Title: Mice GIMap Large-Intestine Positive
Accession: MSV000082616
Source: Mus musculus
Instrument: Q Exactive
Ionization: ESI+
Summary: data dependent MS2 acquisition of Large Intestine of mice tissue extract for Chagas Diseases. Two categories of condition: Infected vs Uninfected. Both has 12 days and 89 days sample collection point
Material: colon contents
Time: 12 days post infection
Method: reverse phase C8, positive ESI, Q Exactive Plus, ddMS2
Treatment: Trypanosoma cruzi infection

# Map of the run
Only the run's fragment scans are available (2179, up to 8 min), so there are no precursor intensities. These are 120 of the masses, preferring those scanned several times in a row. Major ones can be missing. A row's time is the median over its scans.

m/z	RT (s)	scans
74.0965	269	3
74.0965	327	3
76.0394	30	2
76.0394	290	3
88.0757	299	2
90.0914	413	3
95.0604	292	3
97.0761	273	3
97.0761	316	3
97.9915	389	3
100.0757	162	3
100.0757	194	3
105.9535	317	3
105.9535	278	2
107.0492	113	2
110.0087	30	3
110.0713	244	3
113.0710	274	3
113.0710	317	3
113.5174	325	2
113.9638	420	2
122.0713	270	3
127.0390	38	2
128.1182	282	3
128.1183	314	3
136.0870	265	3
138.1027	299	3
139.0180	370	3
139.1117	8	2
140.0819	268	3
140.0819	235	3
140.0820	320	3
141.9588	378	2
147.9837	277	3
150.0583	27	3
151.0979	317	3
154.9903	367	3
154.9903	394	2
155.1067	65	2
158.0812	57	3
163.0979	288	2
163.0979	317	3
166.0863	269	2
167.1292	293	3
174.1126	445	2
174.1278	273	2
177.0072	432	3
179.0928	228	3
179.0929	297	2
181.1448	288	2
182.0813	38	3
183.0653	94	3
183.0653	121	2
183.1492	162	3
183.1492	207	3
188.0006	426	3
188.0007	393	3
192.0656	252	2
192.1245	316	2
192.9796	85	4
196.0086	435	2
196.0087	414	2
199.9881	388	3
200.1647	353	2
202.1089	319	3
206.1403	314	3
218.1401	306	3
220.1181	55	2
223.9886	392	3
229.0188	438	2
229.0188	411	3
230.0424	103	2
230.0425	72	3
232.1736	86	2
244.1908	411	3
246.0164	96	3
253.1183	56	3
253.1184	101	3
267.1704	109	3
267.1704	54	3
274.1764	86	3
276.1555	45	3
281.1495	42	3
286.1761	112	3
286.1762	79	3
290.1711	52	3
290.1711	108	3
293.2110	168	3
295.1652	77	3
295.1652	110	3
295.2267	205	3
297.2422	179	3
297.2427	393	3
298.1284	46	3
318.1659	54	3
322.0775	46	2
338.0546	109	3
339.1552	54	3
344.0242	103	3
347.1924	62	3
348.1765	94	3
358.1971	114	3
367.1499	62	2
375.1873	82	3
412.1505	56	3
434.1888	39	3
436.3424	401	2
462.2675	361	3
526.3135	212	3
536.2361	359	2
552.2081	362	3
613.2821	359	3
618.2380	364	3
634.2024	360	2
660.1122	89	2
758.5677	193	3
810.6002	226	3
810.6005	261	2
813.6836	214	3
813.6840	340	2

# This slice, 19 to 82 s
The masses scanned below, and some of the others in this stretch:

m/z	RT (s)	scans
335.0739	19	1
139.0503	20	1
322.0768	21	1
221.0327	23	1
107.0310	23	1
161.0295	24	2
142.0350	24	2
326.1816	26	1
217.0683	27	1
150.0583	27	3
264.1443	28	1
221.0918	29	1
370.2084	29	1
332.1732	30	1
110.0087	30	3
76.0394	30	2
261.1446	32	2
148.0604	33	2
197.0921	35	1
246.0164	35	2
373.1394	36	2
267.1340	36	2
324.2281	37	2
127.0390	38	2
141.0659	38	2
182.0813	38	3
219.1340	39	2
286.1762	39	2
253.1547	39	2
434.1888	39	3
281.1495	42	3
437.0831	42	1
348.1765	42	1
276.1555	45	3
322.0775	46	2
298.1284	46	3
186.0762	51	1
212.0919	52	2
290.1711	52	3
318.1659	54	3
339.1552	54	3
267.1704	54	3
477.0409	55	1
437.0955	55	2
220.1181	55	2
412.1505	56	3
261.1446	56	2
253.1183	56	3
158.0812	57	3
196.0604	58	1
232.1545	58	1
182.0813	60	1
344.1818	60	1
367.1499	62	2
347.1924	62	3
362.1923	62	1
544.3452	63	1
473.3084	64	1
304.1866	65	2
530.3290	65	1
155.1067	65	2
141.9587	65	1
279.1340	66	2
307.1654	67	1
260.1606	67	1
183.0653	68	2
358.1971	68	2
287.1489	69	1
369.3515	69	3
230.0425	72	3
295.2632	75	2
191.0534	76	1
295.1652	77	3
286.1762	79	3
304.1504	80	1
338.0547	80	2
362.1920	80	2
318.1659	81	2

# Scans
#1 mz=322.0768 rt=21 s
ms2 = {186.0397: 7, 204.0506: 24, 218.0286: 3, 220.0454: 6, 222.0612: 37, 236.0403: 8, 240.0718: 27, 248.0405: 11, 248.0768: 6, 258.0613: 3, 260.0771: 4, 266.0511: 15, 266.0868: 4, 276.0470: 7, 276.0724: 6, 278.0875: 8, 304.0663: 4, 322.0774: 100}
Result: Best formula C11H15NO10 as [M+H]+; not identified further.
Peaks: m/z 186.0397 C7H8NO5+ (C4H8O5 lost) | m/z 204.0506 C7H10NO6+ (C4H6O4 lost) | m/z 218.0286 C7H8NO7+ (C4H8O3 lost) | m/z 220.0454 C7H10NO7+ (C4H6O3 lost) | m/z 222.0612 C7H12NO7+ (C4H4O3 lost) | m/z 236.0403 C7H10NO8+ (C4H6O2 lost) | m/z 240.0718 C7H14NO8+ (C4H2O2 lost) | m/z 248.0405 C8H10NO8+ (C3H6O2 lost) | m/z 248.0768 C9H14NO7+ (C2H2O3 lost) | m/z 258.0613 C10H12NO7+ (CH2O2 + H2O lost) | m/z 260.0771 C10H14NO7+ (CH2O3 lost) | m/z 266.0511 C8H12NO9+ (C3H4O lost) | m/z 266.0868 C9H16NO8+ (C2O2 lost) | m/z 276.0470 C10H12O9+• | m/z 276.0724 C10H14NO8+ (CH2O2 lost) | m/z 278.0875 C10H16NO8+ (CO2 lost) | m/z 304.0663 C11H14NO9+ (H2O lost) | m/z 322.0774 precursor

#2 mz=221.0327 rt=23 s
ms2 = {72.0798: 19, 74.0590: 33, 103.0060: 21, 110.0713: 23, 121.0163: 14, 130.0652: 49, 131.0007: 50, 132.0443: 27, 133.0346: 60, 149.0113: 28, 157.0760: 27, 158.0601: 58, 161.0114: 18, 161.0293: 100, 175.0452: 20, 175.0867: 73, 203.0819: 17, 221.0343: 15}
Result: Mass differences fit C2H4O2 to 161.0114. No formula scored well. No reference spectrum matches.

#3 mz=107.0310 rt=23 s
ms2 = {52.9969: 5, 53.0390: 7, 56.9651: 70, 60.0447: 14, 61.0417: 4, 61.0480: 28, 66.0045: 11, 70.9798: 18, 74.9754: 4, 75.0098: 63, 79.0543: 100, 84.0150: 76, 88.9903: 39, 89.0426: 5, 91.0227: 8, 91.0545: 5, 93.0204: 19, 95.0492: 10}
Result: No formula scored well. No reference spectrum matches.

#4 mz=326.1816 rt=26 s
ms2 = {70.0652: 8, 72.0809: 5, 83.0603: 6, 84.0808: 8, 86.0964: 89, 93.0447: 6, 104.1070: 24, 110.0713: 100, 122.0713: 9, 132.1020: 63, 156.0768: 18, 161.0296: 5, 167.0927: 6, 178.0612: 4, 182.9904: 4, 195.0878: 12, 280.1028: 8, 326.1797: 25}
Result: Likely formula C14H23N5O4 ([M+H]+, ion C14H24N5O4+).
Peaks: m/z 70.0652 C4H8N+ | m/z 72.0809 C4H10N+ | m/z 83.0603 C4H7N2+ | m/z 84.0808 C5H10N+ | m/z 86.0964 C5H12N+ | m/z 93.0447 C5H5N2+ | m/z 104.1070 C5H14NO+ | m/z 110.0713 C5H8N3+ | m/z 122.0713 C6H8N3+ | m/z 132.1020 C6H14NO2+ (C8H10N4O2 lost) | m/z 156.0768 C6H10N3O2+ (C8H14N2O2 lost) | m/z 167.0927 C7H11N4O+ (C7H13NO3 lost) | m/z 178.0612 C8H8N3O2+ (C6H16N2O2 lost) | m/z 195.0878 C8H11N4O2+ (C6H13NO2 lost) | m/z 326.1797 precursor

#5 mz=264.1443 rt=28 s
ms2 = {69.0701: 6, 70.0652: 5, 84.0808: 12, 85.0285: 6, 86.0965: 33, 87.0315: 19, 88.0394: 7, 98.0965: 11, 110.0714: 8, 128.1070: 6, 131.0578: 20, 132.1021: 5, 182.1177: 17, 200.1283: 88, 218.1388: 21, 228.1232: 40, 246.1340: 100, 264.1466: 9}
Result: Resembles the [M+H]+ spectrum of a known compound (CC(C)(C)C(N)C(=O)OCC(=O)C(O)C(O)C(O)CO, m/z 294.1547); the precursor differs by -CH2O. So [M+H]+ of C11H21NO6. The formula is firmer than the structure.
Peaks: m/z 69.0701 C5H9+ (C6H13NO6 lost) | m/z 84.0808 C5H10N+ (C6H12O6 lost) | m/z 85.0285 C4H5O2+ (C7H17NO4 lost) | m/z 86.0965 C5H12N+ (C6H10O6 lost) | m/z 98.0965 C6H12N+ (C5H10O6 lost) | m/z 128.1070 C7H14NO+ (C4H8O5 lost) | m/z 132.1021 C6H14NO2+ (C5H8O4 lost) | m/z 182.1177 C10H16NO2+ | m/z 200.1283 C10H18NO3+ (CH2O2 + H2O lost) | m/z 218.1388 C10H20NO4+ (CH2O2 lost) | m/z 228.1232 C11H18NO4+ (2 H2O lost) | m/z 246.1340 C11H20NO5+ (H2O lost) | m/z 264.1466 precursor

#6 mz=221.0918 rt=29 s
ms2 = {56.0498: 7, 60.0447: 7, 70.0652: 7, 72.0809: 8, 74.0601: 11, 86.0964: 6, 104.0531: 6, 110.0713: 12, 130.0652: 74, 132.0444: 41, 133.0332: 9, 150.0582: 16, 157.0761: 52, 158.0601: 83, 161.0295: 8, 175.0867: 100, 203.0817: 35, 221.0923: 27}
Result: Likely formula C11H12N2O3 ([M+H]+, ion C11H13N2O3+).
Peaks: m/z 56.0498 C3H6N+ (C8H7NO3 lost) | m/z 60.0447 C2H6NO+ (C9H7NO2 lost) | m/z 70.0652 C4H8N+ (C7H5NO3 lost) | m/z 74.0601 C3H8NO+ (C8H5NO2 lost) | m/z 130.0652 C9H8N+ (C2H5NO3 lost) | m/z 132.0444 C8H6NO+ (C3H7NO2 lost) | m/z 157.0761 C10H9N2+ (CH2O2 + H2O lost) | m/z 158.0601 C10H8NO+ (CH5NO2 lost) | m/z 175.0867 C10H11N2O+ (CH2O2 lost) | m/z 203.0817 C11H11N2O2+ (H2O lost) | m/z 221.0923 precursor
Chance of each structure for C11H12N2O3 [M+H]+: Oxindolylalanine, NC(CC1C(=O)Nc2ccccc21)C(=O)O (38%) | 2-amino-3-(3-hydroxyindol-3-yl)propanoic acid, NC(CC1(O)C=Nc2ccccc21)C(=O)O (6%) | O=CC1CC2(O)c3ccccc3NC2(O)N1 (4%) | something else (52%)

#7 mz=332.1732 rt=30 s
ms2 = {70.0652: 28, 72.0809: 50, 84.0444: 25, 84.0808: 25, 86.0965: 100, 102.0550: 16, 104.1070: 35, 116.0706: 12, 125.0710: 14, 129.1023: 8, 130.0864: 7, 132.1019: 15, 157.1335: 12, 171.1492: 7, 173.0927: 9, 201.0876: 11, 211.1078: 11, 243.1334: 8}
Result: By mass alone: 171.1492 C9H19N2O+, 157.1335 C8H17N2O+, 132.1019 C6H14NO2+, 130.0864 C6H12NO2+, 129.1023 C6H13N2O+, 125.0710 C6H9N2O+, 116.0706 C5H10NO2+, 104.1070 C5H14NO+, 102.0550 C4H8NO2+, 86.0965 C5H12N+, 84.0808 C5H10N+, 84.0444 C4H6NO+, 72.0809 C4H10N+, 70.0652 C4H8N+. No formula scored well. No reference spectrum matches.

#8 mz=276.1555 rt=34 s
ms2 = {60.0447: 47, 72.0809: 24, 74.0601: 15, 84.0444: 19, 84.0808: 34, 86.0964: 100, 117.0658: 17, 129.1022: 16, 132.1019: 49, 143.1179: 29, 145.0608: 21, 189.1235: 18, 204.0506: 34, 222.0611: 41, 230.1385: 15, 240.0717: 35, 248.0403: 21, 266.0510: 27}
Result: Likely formula C11H21N3O5 ([M+H]+, ion C11H22N3O5+). A better scan would help confirm this.
Peaks: m/z 60.0447 C2H6NO+ | m/z 72.0809 C4H10N+ | m/z 74.0601 C3H8NO+ | m/z 84.0444 C4H6NO+ (C7H16N2O4 lost) | m/z 84.0808 C5H10N+ (C6H12N2O5 lost) | m/z 86.0964 C5H12N+ (C6H10N2O5 lost) | m/z 117.0658 C4H9N2O2+ (C7H13NO3 lost) | m/z 129.1022 C6H13N2O+ (C5H9NO4 lost) | m/z 132.1019 C6H14NO2+ (C5H8N2O3 lost) | m/z 143.1179 C7H15N2O+ (C4H7NO4 lost) | m/z 145.0608 C5H9N2O3+ (C6H13NO2 lost) | m/z 189.1235 C8H17N2O3+ (C3H5NO2 lost)

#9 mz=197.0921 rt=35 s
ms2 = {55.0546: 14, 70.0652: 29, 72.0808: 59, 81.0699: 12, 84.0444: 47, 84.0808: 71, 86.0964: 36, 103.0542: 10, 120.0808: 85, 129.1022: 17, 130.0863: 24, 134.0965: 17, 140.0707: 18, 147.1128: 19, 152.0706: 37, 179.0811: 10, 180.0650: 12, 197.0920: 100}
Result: Ion formula C9H13N2O3+; adduct and structure open.
Peaks: m/z 55.0546 C4H7+ (C5H6N2O3 lost) | m/z 70.0652 C4H8N+ (C5H5NO3 lost) | m/z 72.0808 C4H10N+ (C5H3NO3 lost) | m/z 81.0699 C6H9+ (C3H4N2O3 lost) | m/z 84.0444 C4H6NO+ (C5H7NO2 lost) | m/z 84.0808 C5H10N+ (C4H3NO3 lost) | m/z 103.0542 C8H7+ (CH6N2O3 lost) | m/z 120.0808 C8H10N+ (CH3NO3 lost) | m/z 130.0863 C6H12NO2+ (C3HNO lost) | m/z 140.0707 C7H10NO2+ (C2H3NO lost) | m/z 152.0706 C8H10NO2+ (CH3NO lost) | m/z 179.0811 C9H11N2O2+ (H2O lost) | m/z 180.0650 C9H10NO3+ (NH3 lost) | m/z 197.0920 precursor

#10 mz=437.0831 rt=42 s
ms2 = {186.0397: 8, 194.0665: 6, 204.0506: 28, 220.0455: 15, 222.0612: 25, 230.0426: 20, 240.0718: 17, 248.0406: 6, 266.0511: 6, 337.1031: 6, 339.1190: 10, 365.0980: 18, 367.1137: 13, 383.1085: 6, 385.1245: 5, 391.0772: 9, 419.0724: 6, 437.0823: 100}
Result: Level 4: C18H16N2O11 | [M+H]+.
Peaks: m/z 186.0397 C7H8NO5+ | m/z 204.0506 C7H10NO6+ | m/z 220.0455 C7H10NO7+ | m/z 230.0426 C9H10O7+• | m/z 248.0406 C8H10NO8+ (C10H7NO3 lost) | m/z 266.0511 C8H12NO9+ (C10H5NO2 lost) | m/z 337.1031 C15H17N2O7+ (C3O4 lost) | m/z 365.0980 C16H17N2O8+ (C2O3 lost) | m/z 391.0772 C17H15N2O9+ (CH2O2 lost) | m/z 419.0724 C18H15N2O10+ (H2O lost) | m/z 437.0823 precursor

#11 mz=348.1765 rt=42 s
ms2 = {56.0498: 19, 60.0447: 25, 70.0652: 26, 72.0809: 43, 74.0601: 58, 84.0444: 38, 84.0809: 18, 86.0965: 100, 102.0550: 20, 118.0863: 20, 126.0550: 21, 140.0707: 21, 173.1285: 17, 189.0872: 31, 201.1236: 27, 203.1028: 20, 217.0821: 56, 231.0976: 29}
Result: Tentatively Thr-Asp-Ile, CCC(C)C(NC(=O)C(CC(=O)O)NC(=O)C(N)C(C)O)C(=O)O or a related isomer (C14H25N3O7, [M+H]+).
Peaks: m/z 56.0498 C3H6N+ | m/z 60.0447 C2H6NO+ | m/z 70.0652 C4H8N+ | m/z 72.0809 C4H10N+ | m/z 74.0601 C3H8NO+ | m/z 84.0444 C4H6NO+ | m/z 84.0809 C5H10N+ | m/z 86.0965 C5H12N+ | m/z 102.0550 C4H8NO2+ | m/z 118.0863 C5H12NO2+ | m/z 126.0550 C6H8NO2+ | m/z 140.0707 C7H10NO2+ | m/z 173.1285 C8H17N2O2+ (C6H9NO5 lost) | m/z 189.0872 C7H13N2O4+ (C7H13NO3 lost) | m/z 201.1236 C9H17N2O3+ (C5H9NO4 lost) | m/z 203.1028 C8H15N2O4+ (C6H11NO3 lost) | m/z 217.0821 C8H13N2O5+ (C6H13NO2 lost) | m/z 231.0976 C9H15N2O5+ (C5H11NO2 lost)
Chance of each structure for C14H25N3O7 [M+H]+: Thr-Asp-Ile, CCC(C)C(NC(=O)C(CC(=O)O)NC(=O)C(N)C(C)O)C(=O)O (29%) | Thr-Asp-Leu, CC(C)CC(NC(=O)C(CC(=O)O)NC(=O)C(N)C(C)O)C(=O)O (10%) | something else (61%)

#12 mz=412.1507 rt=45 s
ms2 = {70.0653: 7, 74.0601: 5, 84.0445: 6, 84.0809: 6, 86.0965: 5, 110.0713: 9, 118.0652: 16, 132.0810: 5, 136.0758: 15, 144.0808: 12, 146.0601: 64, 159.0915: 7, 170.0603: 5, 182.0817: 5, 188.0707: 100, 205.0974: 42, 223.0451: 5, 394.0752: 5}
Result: Likely formula C21H21N3O6 ([M+H]+, ion C21H22N3O6+). Class: Carboxylic acids and derivatives.
Peaks: m/z 70.0653 C4H8N+ | m/z 74.0601 C3H8NO+ | m/z 84.0445 C4H6NO+ | m/z 84.0809 C5H10N+ | m/z 86.0965 C5H12N+ | m/z 110.0713 C5H8N3+ | m/z 118.0652 C8H8N+ | m/z 132.0810 C9H10N+ | m/z 136.0758 C8H10NO+ | m/z 144.0808 C10H10N+ | m/z 146.0601 C9H8NO+ | m/z 159.0915 C10H11N2+ | m/z 170.0603 C11H8NO+ | m/z 182.0817 C9H12NO3+ | m/z 188.0707 C11H10NO2+ | m/z 205.0974 C11H13N2O2+
Chance of each structure for C21H21N3O6 [M+H]+: O=C(NC(Cc1ccc(O)cc1)C(=O)O)NC(Cc1c[nH]c2ccccc12)C(=O)O (in silico) (14%) | CC1(C(=O)O)CC(=CC=NC(Cc2c[nH]c3ccccc23)C(=O)O)C=C(C(=O)O)N1 (3%) | something else (83%)

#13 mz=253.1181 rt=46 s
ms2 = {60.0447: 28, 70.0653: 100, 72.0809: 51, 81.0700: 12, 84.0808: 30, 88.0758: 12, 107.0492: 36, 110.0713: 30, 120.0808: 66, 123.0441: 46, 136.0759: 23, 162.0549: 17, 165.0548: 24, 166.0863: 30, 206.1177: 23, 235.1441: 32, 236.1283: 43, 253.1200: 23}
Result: Likely formula C12H16N2O4 ([M+H]+, ion C12H17N2O4+).
Peaks: m/z 60.0447 C2H6NO+ (C10H11NO3 lost) | m/z 70.0653 C4H8N+ (C8H9NO4 lost) | m/z 72.0809 C4H10N+ (C8H7NO4 lost) | m/z 81.0700 C6H9+ (C6H8N2O4 lost) | m/z 84.0808 C5H10N+ (C7H7NO4 lost) | m/z 88.0758 C4H10NO+ (C8H7NO3 lost) | m/z 107.0492 C7H7O+ (C5H10N2O3 lost) | m/z 120.0808 C8H10N+ (C4H7NO4 lost) | m/z 123.0441 C7H7O2+ (C5H10N2O2 lost) | m/z 136.0759 C8H10NO+ (C4H7NO3 lost) | m/z 162.0549 C9H8NO2+ (C3H9NO2 lost) | m/z 165.0548 C9H9O3+ (C3H8N2O lost) | m/z 166.0863 C9H12NO2+ (C3H5NO2 lost) | m/z 253.1200 precursor

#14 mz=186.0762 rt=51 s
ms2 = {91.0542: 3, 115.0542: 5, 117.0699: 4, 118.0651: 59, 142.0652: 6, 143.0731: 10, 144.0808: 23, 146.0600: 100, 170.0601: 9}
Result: Ion formula C8H12NO4+; adduct and structure open. A better scan would help confirm this. Much of the strong signal is not assigned to this ion.

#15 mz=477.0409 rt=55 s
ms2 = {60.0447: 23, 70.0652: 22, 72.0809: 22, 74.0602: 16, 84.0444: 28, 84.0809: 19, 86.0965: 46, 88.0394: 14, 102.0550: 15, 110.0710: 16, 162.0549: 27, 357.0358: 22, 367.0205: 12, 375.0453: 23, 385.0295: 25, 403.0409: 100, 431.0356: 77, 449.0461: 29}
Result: Mass differences fit CO to 449.0461, CH2O2 to 431.0356, C2H2O3 to 403.0409. Ranked ion formulas (unconfirmed): C19H13N2O13+, score 0.88. Assuming C19H13N2O13+: fragment formulas: 449.0461 C18H13N2O12+, 431.0356 C18H11N2O11+, 403.0409 C17H11N2O10+, 385.0295 C17H9N2O9+, 375.0453 C16H11N2O9+, 357.0358 C16H9N2O8+, 162.0549 C9H8NO2+. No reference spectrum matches.

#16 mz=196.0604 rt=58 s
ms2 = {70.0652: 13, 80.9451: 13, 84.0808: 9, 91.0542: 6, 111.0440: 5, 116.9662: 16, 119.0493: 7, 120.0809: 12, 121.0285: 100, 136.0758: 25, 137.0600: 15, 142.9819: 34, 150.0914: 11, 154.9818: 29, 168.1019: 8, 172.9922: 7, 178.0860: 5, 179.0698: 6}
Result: Likely formula C9H9NO4 ([M+H]+, ion C9H10NO4+).
Peaks: m/z 91.0542 C7H7+ (C2H3NO4 lost) | m/z 111.0440 C6H7O2+ (C3H3NO2 lost) | m/z 119.0493 C8H7O+ (CH3NO3 lost) | m/z 121.0285 C7H5O2+ (C2H5NO2 lost) | m/z 137.0600 C8H9O2+ (CHNO2 lost)
Chance of each structure for C9H9NO4 [M+H]+: 4-Hydroxyhippuric acid, O=C(O)CNC(=O)c1ccc(O)cc1 (9%) | m-Hydroxyhippuric acid, O=C(O)CNC(=O)c1cccc(O)c1 (8%) | Salicyluric acid, O=C(O)CNC(=O)c1ccccc1O (5%) | something else (78%)

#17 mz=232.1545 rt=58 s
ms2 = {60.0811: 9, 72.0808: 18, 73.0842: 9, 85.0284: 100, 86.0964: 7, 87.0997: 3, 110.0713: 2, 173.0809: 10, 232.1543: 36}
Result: C11H22NO4, seen as [M]+: CAR 4:0. Branching and the place of the chain on the backbone are not determined.
Peaks: m/z 60.0811 C3H10N+ (C8H12O4 lost) | m/z 85.0284 C4H5O2+ (C7H17NO2 lost) | m/z 173.0809 C8H13O4+ (C3H9N lost) | m/z 232.1543 precursor

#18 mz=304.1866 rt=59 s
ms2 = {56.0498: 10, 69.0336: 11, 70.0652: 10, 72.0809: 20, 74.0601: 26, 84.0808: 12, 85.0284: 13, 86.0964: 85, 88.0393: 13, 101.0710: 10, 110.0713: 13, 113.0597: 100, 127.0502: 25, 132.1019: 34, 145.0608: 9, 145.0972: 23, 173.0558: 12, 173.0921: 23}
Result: Likely formula C13H25N3O5 ([M+H]+, ion C13H26N3O5+).
Peaks: m/z 56.0498 C3H6N+ | m/z 69.0336 C4H5O+ | m/z 70.0652 C4H8N+ | m/z 72.0809 C4H10N+ | m/z 74.0601 C3H8NO+ | m/z 84.0808 C5H10N+ | m/z 85.0284 C4H5O2+ | m/z 86.0964 C5H12N+ | m/z 88.0393 C3H6NO2+ | m/z 101.0710 C4H9N2O+ | m/z 110.0713 C5H8N3+ (C8H18O5 lost) | m/z 113.0597 C6H9O2+ (C7H17N3O3 lost) | m/z 127.0502 C5H7N2O2+ (C8H19NO3 lost) | m/z 132.1019 C6H14NO2+ (C7H12N2O3 lost) | m/z 145.0608 C5H9N2O3+ (C8H17NO2 lost) | m/z 145.0972 C6H13N2O2+ (C7H13NO3 lost) | m/z 173.0558 C6H9N2O4+ (C7H17NO lost) | m/z 173.0921 C7H13N2O3+ (C6H13NO2 lost)
Chance of each structure for C13H25N3O5 [M+H]+: Thr-Ala-Ile, CCC(C)C(NC(=O)C(C)NC(=O)C(N)C(C)O)C(=O)O (23%) | Ala-Thr-Ile, CCC(C)C(NC(=O)C(NC(=O)C(C)N)C(C)O)C(=O)O (3%) | something else (74%)

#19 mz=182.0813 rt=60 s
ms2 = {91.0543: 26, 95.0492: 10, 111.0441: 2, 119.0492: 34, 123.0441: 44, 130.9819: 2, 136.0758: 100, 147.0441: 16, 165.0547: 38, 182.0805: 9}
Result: Ion formula C9H12NO3+; adduct and structure open.
Peaks: m/z 91.0543 C7H7+ (C2H5NO3 lost) | m/z 95.0492 C6H7O+ (C3H5NO2 lost) | m/z 119.0492 C8H7O+ (CH5NO2 lost) | m/z 123.0441 C7H7O2+ (C2H5NO lost) | m/z 136.0758 C8H10NO+ (CH2O2 lost) | m/z 147.0441 C9H7O2+ (H2O + NH3 lost) | m/z 165.0547 C9H9O3+ (NH3 lost) | m/z 182.0805 precursor

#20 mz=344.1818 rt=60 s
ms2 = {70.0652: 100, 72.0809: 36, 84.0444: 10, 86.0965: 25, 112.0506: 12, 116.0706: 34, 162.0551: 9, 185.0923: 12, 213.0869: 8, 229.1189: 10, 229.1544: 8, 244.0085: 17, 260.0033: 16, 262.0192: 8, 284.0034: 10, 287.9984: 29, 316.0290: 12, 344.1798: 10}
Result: Ion formula C15H26N3O6+; adduct and structure open. This ion alone may not settle the call.
Peaks: m/z 70.0652 C4H8N+ | m/z 72.0809 C4H10N+ | m/z 84.0444 C4H6NO+ | m/z 86.0965 C5H12N+ | m/z 112.0506 C4H6N3O+ | m/z 116.0706 C5H10NO2+ | m/z 162.0551 C9H8NO2+ | m/z 185.0923 C8H13N2O3+ (C7H13NO3 lost) | m/z 213.0869 C9H13N2O4+ (C6H13NO2 lost) | m/z 229.1189 C10H17N2O4+ (C5H9NO2 lost) | m/z 229.1544 C11H21N2O3+ (C4H5NO3 lost) | m/z 344.1798 precursor

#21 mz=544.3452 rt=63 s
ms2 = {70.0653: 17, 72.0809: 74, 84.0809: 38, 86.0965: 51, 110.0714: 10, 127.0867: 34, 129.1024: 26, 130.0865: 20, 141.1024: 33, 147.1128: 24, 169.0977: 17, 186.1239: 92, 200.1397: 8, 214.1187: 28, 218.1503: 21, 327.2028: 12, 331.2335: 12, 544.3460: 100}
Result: Likely formula C24H45N7O7 ([M+H]+, ion C24H46N7O7+).
Peaks: m/z 70.0653 C4H8N+ | m/z 72.0809 C4H10N+ | m/z 84.0809 C5H10N+ | m/z 86.0965 C5H12N+ | m/z 110.0714 C5H8N3+ | m/z 127.0867 C6H11N2O+ | m/z 129.1024 C6H13N2O+ | m/z 130.0865 C6H12NO2+ | m/z 141.1024 C7H13N2O+ | m/z 147.1128 C6H15N2O2+ | m/z 169.0977 C8H13N2O2+ | m/z 186.1239 C8H16N3O2+ | m/z 200.1397 C9H18N3O2+ | m/z 214.1187 C9H16N3O3+ | m/z 218.1503 C9H20N3O3+ | m/z 327.2028 C15H27N4O4+ | m/z 331.2335 C15H31N4O4+ | m/z 544.3460 precursor
Chance of each structure for C24H45N7O7 [M+H]+: CCC(C)C(NC(=O)C(NC(=O)C(N)CC(N)=O)C(C)C)C(=O)NC(C)C(=O)NC(CCCCN)C(=O)O (in silico) (11%) | something else (89%)

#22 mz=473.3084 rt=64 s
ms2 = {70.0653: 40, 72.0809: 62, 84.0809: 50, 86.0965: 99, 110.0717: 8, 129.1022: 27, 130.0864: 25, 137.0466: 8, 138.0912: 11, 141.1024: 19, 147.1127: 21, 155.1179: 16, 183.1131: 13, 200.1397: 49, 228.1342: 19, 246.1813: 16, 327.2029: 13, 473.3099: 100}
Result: Likely formula C21H40N6O6 ([M+H]+, ion C21H41N6O6+).
Peaks: m/z 70.0653 C4H8N+ | m/z 72.0809 C4H10N+ | m/z 84.0809 C5H10N+ | m/z 86.0965 C5H12N+ | m/z 110.0717 C5H8N3+ | m/z 129.1022 C6H13N2O+ | m/z 130.0864 C6H12NO2+ | m/z 137.0466 C5H5N4O+ | m/z 138.0912 C8H12NO+ | m/z 141.1024 C7H13N2O+ | m/z 147.1127 C6H15N2O2+ | m/z 155.1179 C8H15N2O+ | m/z 183.1131 C9H15N2O2+ | m/z 200.1397 C9H18N3O2+ | m/z 228.1342 C10H18N3O3+ | m/z 246.1813 C11H24N3O3+ | m/z 327.2029 C15H27N4O4+ (C6H14N2O2 lost) | m/z 473.3099 precursor
Chance of each structure for C21H40N6O6 [M+H]+: CC(C)CC(NC(=O)C(N)CC(N)=O)C(=O)NC(C(=O)NC(CCCCN)C(=O)O)C(C)C (in silico) (17%) | CCC(C)C(NC(=O)C(N)CC(N)=O)C(=O)NC(C(=O)NC(CCCCN)C(=O)O)C(C)C (in silico) (5%) | something else (78%)

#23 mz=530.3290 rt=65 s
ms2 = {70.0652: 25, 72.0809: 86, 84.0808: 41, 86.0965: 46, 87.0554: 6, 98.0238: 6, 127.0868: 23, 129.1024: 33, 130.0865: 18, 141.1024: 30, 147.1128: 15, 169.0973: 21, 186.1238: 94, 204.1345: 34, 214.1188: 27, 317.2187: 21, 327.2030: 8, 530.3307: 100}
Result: Likely formula C23H43N7O7 ([M+H]+, ion C23H44N7O7+).
Peaks: m/z 70.0652 C4H8N+ | m/z 72.0809 C4H10N+ | m/z 84.0808 C5H10N+ | m/z 86.0965 C5H12N+ | m/z 87.0554 C3H7N2O+ | m/z 98.0238 C4H4NO2+ | m/z 127.0868 C6H11N2O+ | m/z 129.1024 C6H13N2O+ | m/z 130.0865 C6H12NO2+ | m/z 141.1024 C7H13N2O+ | m/z 147.1128 C6H15N2O2+ | m/z 169.0973 C8H13N2O2+ | m/z 186.1238 C8H16N3O2+ | m/z 204.1345 C8H18N3O3+ | m/z 214.1188 C9H16N3O3+ | m/z 317.2187 C14H29N4O4+ | m/z 327.2030 C15H27N4O4+ | m/z 530.3307 precursor

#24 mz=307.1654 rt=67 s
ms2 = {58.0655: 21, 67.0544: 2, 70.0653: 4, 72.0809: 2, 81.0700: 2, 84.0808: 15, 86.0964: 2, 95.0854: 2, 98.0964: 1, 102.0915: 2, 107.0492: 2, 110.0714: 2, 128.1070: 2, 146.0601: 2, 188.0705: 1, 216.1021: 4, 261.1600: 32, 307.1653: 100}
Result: Ion formula C16H23N2O4+; adduct and structure open.
Peaks: m/z 58.0655 C3H8N+ | m/z 67.0544 C5H7+ | m/z 70.0653 C4H8N+ | m/z 72.0809 C4H10N+ | m/z 81.0700 C6H9+ | m/z 84.0808 C5H10N+ | m/z 86.0964 C5H12N+ | m/z 95.0854 C7H11+ | m/z 98.0964 C6H12N+ | m/z 102.0915 C5H12NO+ | m/z 107.0492 C7H7O+ | m/z 128.1070 C7H14NO+ (C9H9NO3 lost) | m/z 146.0601 C9H8NO+ (C7H15NO3 lost) | m/z 188.0705 C11H10NO2+ (C5H13NO2 lost) | m/z 216.1021 C13H14NO2+ (C3H9NO2 lost) | m/z 261.1600 C15H21N2O2+ (CH2O2 lost) | m/z 307.1653 precursor

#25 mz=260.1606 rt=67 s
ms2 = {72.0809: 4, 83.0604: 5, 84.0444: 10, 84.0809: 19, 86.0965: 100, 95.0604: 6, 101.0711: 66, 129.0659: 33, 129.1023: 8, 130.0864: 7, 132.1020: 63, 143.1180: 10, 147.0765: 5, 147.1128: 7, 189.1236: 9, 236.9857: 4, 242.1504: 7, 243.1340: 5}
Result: Likely formula C11H21N3O4 ([M+H]+, ion C11H22N3O4+).
Peaks: m/z 72.0809 C4H10N+ (C7H12N2O4 lost) | m/z 83.0604 C4H7N2+ (C7H15NO4 lost) | m/z 84.0444 C4H6NO+ (C7H16N2O3 lost) | m/z 84.0809 C5H10N+ (C6H12N2O4 lost) | m/z 86.0965 C5H12N+ (C6H10N2O4 lost) | m/z 95.0604 C5H7N2+ (C6H15NO4 lost) | m/z 101.0711 C4H9N2O+ (C7H13NO3 lost) | m/z 129.0659 C5H9N2O2+ (C6H13NO2 lost) | m/z 129.1023 C6H13N2O+ (C5H9NO3 lost) | m/z 130.0864 C6H12NO2+ (C5H10N2O2 lost) | m/z 132.1020 C6H14NO2+ (C5H8N2O2 lost) | m/z 143.1180 C7H15N2O+ (C4H7NO3 lost) | m/z 147.0765 C5H11N2O3+ (C6H11NO lost) | m/z 147.1128 C6H15N2O2+ (C5H7NO2 lost) | m/z 189.1236 C8H17N2O3+ (C3H5NO lost) | m/z 242.1504 C11H20N3O3+ (H2O lost) | m/z 243.1340 C11H19N2O4+ (NH3 lost)

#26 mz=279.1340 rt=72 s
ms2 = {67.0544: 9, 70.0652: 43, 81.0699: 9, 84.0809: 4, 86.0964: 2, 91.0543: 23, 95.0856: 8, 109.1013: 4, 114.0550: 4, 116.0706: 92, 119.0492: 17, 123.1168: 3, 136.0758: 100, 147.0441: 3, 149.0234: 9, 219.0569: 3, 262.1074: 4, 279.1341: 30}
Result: C14H18N2O4, seen as [M+H]+. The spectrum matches tyrosyl-proline, NC(Cc1ccc(O)cc1)C(=O)N1CCCC1C(=O)O (MSI level 2).
Peaks: m/z 70.0652 C4H8N+ pyrrolinium (proline/pyrrolidine immonium) | m/z 84.0809 C5H10N+ (C9H9NO4 lost) | m/z 86.0964 C5H12N+ (C9H7NO4 lost) | m/z 91.0543 C7H7+ benzyl/tropylium | m/z 114.0550 C5H8NO2+ (piece *N1CCCC1C(=O)O) | m/z 116.0706 C5H10NO2+ (piece *N1CCCC1C(=O)O) | m/z 119.0492 C8H7O+ (C6H12N2O3 lost) | m/z 136.0758 C8H10NO+ tyrosine immonium | m/z 147.0441 C9H7O2+ (C5H12N2O2 lost) | m/z 149.0234 C8H5O3+ (C6H14N2O lost) | m/z 262.1074 C14H16NO4+ (NH3 lost) | m/z 279.1341 precursor

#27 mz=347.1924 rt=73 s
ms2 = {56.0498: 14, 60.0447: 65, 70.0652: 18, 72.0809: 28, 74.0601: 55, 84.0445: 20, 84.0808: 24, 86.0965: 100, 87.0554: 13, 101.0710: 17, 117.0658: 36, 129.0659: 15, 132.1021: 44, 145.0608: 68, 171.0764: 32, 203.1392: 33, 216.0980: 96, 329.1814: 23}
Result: Likely formula C14H26N4O6 ([M+H]+, ion C14H27N4O6+).
Peaks: m/z 56.0498 C3H6N+ | m/z 60.0447 C2H6NO+ | m/z 70.0652 C4H8N+ | m/z 72.0809 C4H10N+ | m/z 74.0601 C3H8NO+ | m/z 84.0445 C4H6NO+ | m/z 84.0808 C5H10N+ | m/z 86.0965 C5H12N+ | m/z 87.0554 C3H7N2O+ | m/z 101.0710 C4H9N2O+ | m/z 117.0658 C4H9N2O2+ | m/z 129.0659 C5H9N2O2+ | m/z 132.1021 C6H14NO2+ | m/z 145.0608 C5H9N2O3+ | m/z 171.0764 C7H11N2O3+ (C7H16N2O3 lost) | m/z 203.1392 C9H19N2O3+ (C5H8N2O3 lost) | m/z 216.0980 C8H14N3O4+ (C6H13NO2 lost) | m/z 329.1814 C14H25N4O5+ (H2O lost)

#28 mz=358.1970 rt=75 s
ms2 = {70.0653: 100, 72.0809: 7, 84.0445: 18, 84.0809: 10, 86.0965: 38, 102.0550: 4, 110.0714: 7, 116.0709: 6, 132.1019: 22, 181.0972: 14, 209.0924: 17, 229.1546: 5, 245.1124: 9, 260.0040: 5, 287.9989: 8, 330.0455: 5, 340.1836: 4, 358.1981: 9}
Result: Likely formula C16H27N3O6 ([M+H]+, ion C16H28N3O6+).
Peaks: m/z 70.0653 C4H8N+ | m/z 72.0809 C4H10N+ | m/z 84.0445 C4H6NO+ | m/z 84.0809 C5H10N+ | m/z 86.0965 C5H12N+ | m/z 110.0714 C5H8N3+ | m/z 116.0709 C5H10NO2+ | m/z 132.1019 C6H14NO2+ | m/z 181.0972 C9H13N2O2+ (C7H15NO4 lost) | m/z 209.0924 C10H13N2O3+ (C6H15NO3 lost) | m/z 229.1546 C11H21N2O3+ (C5H7NO3 lost) | m/z 245.1124 C10H17N2O5+ (C6H11NO lost) | m/z 358.1981 precursor
Chance of each structure for C16H27N3O6 [M+H]+: Pro-Glu-Ile, CCC(C)C(NC(=O)C(CCC(=O)O)NC(=O)C1CCCN1)C(=O)O (12%) | Glu-Ile-Pro, CCC(C)C(NC(=O)C(N)CCC(=O)O)C(=O)N1CCCC1C(=O)O (3%) | something else (85%)

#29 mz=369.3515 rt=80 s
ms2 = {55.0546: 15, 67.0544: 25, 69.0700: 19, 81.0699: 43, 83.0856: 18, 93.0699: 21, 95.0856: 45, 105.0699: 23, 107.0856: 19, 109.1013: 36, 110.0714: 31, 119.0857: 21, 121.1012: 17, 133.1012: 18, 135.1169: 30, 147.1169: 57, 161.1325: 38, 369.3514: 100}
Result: Level 4: C27H45+.
Peaks: m/z 55.0546 C4H7+ | m/z 67.0544 C5H7+ | m/z 69.0700 C5H9+ | m/z 81.0699 C6H9+ | m/z 83.0856 C6H11+ | m/z 93.0699 C7H9+ | m/z 95.0856 C7H11+ | m/z 105.0699 C8H9+ | m/z 107.0856 C8H11+ | m/z 109.1013 C8H13+ | m/z 119.0857 C9H11+ | m/z 121.1012 C9H13+ | m/z 133.1012 C10H13+ | m/z 135.1169 C10H15+ | m/z 147.1169 C11H15+ | m/z 161.1325 C12H17+ | m/z 369.3514 precursor

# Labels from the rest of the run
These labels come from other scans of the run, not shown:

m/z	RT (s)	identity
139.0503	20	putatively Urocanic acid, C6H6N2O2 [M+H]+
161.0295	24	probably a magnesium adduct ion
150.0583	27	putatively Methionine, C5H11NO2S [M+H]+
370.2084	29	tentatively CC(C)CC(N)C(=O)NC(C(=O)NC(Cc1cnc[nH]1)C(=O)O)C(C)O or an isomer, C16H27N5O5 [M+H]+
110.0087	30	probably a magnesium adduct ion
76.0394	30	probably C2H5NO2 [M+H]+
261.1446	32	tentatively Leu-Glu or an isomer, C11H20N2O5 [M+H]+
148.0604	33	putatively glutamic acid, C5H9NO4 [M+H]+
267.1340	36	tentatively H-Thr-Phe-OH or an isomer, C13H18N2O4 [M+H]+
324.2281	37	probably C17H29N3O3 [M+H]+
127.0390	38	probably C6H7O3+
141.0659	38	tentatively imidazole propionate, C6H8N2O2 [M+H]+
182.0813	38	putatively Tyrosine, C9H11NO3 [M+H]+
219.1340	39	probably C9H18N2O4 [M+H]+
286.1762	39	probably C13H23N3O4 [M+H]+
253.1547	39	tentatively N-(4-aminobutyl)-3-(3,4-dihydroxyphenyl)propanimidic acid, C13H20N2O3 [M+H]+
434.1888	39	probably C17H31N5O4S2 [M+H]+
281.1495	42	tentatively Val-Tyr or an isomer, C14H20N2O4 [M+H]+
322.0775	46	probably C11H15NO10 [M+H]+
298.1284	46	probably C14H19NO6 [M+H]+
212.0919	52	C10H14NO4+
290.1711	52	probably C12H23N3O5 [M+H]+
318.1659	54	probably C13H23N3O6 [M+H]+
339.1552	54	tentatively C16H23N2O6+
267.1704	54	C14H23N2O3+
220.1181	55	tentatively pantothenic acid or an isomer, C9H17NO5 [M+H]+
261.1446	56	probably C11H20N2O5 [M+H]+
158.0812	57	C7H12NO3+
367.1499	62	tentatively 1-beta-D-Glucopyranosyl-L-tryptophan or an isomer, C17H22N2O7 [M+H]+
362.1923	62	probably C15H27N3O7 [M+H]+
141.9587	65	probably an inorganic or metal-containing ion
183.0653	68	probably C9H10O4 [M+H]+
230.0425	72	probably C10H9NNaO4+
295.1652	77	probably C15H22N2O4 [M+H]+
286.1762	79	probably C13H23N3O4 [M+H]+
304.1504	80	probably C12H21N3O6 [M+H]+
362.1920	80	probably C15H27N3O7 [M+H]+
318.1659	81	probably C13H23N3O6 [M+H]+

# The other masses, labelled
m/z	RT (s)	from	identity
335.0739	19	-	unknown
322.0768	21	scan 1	probably C11H15NO10 [M+H]+
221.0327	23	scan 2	unknown
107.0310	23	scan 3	unknown
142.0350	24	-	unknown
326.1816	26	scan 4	probably C14H23N5O4 [M+H]+
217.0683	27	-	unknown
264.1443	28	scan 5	probably C11H21NO6 [M+H]+
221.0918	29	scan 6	probably C11H12N2O3 [M+H]+
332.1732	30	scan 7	unknown
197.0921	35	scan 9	C9H13N2O3+
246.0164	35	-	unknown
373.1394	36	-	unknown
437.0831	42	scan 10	probably C18H16N2O11 [M+H]+
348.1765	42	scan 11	tentatively Thr-Asp-Ile or an isomer, C14H25N3O7 [M+H]+
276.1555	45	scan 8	probably C11H21N3O5 [M+H]+
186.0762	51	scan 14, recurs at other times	probably C8H12NO4+ (the spectrum may be mixed) (perhaps background, or a peak's tail)
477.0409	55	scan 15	unknown
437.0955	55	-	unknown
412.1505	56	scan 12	probably C21H21N3O6 [M+H]+
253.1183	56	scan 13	probably C12H16N2O4 [M+H]+
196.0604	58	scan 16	probably C9H9NO4 [M+H]+
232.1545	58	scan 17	putatively CAR 4:0, C11H22NO4 [M]+
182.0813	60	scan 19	C9H12NO3+
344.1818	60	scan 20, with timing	probably [M+H-H2O]+ of the molecule that gives 362.1923 (C15H27N3O7)
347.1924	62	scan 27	probably C14H26N4O6 [M+H]+
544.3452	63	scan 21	probably C24H45N7O7 [M+H]+
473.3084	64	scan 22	probably C21H40N6O6 [M+H]+
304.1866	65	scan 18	probably C13H25N3O5 [M+H]+
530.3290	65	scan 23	probably C23H43N7O7 [M+H]+
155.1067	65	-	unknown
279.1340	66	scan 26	putatively tyrosyl-proline, C14H18N2O4 [M+H]+
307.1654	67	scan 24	C16H23N2O4+
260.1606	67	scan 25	probably C11H21N3O4 [M+H]+
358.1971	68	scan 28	probably C16H27N3O6 [M+H]+
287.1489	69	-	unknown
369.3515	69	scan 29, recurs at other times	C27H45+ (perhaps background, or a peak's tail)
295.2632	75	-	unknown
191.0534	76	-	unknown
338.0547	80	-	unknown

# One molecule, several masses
- At 62 s, 2 masses probably come from one molecule, C15H27N3O7: 362.1923 [M+H]+ and 344.1818 [M+H-H2O]+.